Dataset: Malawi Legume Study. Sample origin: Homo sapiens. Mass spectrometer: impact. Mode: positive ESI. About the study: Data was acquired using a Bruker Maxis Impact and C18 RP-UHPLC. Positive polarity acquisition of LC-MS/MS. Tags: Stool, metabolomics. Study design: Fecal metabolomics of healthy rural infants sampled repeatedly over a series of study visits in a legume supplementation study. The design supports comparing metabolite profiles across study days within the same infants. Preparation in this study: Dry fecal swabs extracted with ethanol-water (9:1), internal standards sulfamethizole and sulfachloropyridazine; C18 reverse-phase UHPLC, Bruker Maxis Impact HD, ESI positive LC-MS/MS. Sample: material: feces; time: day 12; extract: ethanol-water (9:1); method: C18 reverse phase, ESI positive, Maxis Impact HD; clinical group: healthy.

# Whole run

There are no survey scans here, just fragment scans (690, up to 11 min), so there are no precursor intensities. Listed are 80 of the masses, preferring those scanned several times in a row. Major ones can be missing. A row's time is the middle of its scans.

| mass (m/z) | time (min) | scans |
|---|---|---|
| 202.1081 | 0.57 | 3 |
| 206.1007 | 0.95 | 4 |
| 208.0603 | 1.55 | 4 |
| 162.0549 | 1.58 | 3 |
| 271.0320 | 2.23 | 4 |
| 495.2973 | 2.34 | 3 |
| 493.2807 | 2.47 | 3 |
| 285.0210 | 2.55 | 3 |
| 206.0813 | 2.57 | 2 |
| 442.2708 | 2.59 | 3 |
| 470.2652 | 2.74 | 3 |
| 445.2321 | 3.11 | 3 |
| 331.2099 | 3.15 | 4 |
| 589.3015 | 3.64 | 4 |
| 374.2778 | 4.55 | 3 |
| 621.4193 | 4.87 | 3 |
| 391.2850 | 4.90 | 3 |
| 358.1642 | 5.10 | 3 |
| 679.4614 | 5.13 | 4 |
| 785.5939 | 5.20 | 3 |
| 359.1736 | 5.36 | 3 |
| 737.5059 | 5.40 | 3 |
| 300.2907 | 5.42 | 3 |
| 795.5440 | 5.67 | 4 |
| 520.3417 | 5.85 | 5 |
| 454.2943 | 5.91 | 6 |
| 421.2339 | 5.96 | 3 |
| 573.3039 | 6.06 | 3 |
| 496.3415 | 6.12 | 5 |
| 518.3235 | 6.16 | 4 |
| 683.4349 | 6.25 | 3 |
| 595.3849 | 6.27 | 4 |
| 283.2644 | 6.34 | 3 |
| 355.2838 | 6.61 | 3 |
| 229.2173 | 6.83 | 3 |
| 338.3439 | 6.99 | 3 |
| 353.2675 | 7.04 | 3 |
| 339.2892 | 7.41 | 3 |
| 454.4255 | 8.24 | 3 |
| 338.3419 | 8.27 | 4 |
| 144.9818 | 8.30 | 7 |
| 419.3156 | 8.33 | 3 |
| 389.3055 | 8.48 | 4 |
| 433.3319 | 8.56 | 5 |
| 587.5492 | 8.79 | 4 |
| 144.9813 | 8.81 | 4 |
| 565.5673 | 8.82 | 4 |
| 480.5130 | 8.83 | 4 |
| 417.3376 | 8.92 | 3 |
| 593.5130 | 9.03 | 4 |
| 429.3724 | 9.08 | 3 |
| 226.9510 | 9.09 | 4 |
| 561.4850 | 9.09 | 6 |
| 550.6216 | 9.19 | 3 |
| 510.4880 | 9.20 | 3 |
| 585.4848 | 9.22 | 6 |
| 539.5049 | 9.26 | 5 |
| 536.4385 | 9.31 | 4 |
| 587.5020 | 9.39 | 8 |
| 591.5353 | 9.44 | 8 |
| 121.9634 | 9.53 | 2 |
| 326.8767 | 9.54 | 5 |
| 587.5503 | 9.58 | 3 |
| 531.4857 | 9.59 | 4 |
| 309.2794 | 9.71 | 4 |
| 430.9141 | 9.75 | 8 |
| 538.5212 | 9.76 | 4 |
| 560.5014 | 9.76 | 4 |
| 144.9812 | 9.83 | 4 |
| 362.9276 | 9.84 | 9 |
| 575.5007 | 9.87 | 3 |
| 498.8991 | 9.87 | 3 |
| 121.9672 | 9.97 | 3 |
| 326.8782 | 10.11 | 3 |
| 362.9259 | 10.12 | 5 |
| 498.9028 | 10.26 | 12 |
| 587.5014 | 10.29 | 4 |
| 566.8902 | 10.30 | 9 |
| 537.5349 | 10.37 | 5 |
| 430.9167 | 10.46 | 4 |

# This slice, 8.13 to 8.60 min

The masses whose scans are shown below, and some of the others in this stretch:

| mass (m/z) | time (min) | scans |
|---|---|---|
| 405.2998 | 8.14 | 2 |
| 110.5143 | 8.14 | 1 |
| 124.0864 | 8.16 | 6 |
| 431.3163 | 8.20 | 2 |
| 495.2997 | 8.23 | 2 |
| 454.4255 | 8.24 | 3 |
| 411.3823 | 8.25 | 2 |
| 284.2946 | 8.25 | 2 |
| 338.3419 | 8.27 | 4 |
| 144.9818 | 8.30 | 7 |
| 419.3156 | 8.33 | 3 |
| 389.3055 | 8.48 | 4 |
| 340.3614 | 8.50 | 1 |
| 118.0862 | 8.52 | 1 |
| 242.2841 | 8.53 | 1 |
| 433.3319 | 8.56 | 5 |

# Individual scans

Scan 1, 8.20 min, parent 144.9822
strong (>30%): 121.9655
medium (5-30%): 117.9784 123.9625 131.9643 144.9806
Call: Likely inorganic or metal-containing ion.

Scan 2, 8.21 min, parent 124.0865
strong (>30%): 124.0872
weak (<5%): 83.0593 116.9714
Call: The ion is C6H10N3+. This scan alone may not settle the call.

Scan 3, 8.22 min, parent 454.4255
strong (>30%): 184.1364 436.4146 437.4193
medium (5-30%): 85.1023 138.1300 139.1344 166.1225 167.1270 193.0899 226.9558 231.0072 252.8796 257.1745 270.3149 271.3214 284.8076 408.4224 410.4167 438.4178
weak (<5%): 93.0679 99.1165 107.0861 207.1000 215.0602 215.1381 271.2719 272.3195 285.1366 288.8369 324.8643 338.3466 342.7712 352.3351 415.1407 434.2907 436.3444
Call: The ion is C28H56NO3+. This scan alone may not settle the call.
Chance of each structure for C28H55NO3 [M+H]+:
- 10-(octadecylamino)-10-oxodecanoic acid, CCCCCCCCCCCCCCCCCCNC(=O)CCCCCCCCC(=O)O, p=0.29
- not listed, p=0.71

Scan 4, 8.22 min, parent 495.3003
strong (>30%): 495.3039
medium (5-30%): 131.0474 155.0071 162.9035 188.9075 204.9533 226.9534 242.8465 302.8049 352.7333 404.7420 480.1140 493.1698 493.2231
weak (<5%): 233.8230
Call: The ion is C29H45NaO3P+. Another ion of the same compound would help confirm this.

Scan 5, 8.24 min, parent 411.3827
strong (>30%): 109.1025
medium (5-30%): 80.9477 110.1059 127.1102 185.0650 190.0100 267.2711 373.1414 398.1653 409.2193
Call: Tentative composition C26H51O3+. This scan alone may not settle the call.
Chance of each structure for C26H50O3 [M+H]+:
- 4-(oxolan-2-yl)butan-2-yl octadecanoate, CCCCCCCCCCCCCCCCCC(=O)OC(C)CCC1CCCO1, p=0.08
- 6-(oxiran-2-yl)hexyl octadecanoate, CCCCCCCCCCCCCCCCCC(=O)OCCCCCCC1CO1, p=0.03
- not listed, p=0.89

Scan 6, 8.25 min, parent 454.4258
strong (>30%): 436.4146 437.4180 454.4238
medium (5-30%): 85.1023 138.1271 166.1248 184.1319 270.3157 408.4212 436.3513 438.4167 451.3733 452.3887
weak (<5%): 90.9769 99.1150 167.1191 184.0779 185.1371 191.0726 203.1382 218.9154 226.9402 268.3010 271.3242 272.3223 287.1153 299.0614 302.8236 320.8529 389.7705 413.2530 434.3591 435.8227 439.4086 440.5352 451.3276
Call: The ion is C28H56NO3+. This scan alone may not settle the call.

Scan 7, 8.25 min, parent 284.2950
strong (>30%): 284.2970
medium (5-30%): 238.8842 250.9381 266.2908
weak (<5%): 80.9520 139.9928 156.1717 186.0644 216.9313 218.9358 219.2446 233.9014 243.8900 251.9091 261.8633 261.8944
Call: Tentative composition C18H38NO+.

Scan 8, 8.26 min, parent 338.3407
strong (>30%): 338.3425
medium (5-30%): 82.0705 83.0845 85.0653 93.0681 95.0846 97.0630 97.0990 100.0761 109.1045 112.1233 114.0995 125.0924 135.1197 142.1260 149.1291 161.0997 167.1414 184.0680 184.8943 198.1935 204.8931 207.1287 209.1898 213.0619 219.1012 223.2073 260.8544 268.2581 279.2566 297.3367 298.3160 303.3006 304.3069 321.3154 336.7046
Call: Tentative composition C22H44NO+.

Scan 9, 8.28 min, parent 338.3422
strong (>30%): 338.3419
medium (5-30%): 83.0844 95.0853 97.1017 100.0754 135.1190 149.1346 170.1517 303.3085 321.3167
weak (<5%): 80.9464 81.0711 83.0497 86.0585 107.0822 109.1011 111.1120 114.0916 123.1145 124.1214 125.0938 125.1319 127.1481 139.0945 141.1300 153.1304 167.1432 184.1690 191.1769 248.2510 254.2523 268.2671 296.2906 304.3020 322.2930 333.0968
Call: Likely the lipid FA 22:1 amide (C22H43NO, [M+H]+).

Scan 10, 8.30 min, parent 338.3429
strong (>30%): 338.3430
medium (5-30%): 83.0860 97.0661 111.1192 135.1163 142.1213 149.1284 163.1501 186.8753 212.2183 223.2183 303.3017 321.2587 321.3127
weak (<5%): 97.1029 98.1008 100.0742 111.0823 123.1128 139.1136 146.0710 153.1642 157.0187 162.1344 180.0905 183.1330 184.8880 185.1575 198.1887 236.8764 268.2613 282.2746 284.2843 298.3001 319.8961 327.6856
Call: Tentative composition C22H44NO+.

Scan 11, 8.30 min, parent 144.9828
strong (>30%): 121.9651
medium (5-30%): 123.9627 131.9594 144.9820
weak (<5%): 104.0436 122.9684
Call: Tentative composition C5H2N2NaS+. The call may need more than this one scan. Some main peaks are unassigned, so the spectrum may be mixed.

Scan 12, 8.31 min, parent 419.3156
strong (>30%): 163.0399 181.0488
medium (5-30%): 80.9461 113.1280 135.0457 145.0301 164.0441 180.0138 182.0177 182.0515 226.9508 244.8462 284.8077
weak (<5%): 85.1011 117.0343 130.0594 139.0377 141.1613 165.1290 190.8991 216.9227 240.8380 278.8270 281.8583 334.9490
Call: Tentatively heptadecyl 3-(3,4-dihydroxyphenyl)prop-2-enoate, CCCCCCCCCCCCCCCCCOC(=O)C=Cc1ccc(O)c(O)c1 or a related isomer (C26H42O4, [M+H]+).

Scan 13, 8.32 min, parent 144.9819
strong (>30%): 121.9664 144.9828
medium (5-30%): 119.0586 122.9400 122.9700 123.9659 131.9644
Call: Likely inorganic or metal-containing ion.

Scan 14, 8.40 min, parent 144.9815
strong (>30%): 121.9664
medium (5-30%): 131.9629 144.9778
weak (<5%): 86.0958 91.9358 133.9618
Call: Likely inorganic or metal-containing ion.

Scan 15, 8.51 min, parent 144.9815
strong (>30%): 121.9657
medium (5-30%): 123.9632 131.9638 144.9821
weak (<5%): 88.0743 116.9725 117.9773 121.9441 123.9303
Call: Likely inorganic or metal-containing ion.

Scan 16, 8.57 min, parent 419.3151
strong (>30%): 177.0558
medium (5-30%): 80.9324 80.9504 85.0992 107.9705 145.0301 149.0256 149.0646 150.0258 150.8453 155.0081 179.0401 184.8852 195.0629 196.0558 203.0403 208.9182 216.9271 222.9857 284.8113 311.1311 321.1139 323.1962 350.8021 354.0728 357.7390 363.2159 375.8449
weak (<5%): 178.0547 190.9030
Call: The ion is C26H43O4+.

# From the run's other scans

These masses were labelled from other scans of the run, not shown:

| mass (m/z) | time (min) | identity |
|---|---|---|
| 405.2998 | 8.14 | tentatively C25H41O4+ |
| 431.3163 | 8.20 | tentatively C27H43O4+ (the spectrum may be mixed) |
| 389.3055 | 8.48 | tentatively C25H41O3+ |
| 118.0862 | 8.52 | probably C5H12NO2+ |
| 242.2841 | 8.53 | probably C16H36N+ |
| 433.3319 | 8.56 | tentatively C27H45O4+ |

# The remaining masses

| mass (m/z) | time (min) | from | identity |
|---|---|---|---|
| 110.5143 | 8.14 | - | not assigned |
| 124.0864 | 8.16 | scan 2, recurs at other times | probably C6H10N3+ (perhaps background, or a peak's tail) |
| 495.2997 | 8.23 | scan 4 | probably C29H45NaO3P+ |
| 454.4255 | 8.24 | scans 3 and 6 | probably C28H56NO3+ |
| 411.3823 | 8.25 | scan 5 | tentatively C26H51O3+ |
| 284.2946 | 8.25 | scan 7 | tentatively C18H38NO+ |
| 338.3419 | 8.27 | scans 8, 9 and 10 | likely FA 22:1 amide, C22H43NO [M+H]+, usually a lab contaminant |
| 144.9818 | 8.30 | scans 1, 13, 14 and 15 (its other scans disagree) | probably an inorganic or metal-containing ion |
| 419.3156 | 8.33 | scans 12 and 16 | tentatively heptadecyl 3-(3,4-dihydroxyphenyl)prop-2-enoate or an isomer, C26H42O4 [M+H]+ |
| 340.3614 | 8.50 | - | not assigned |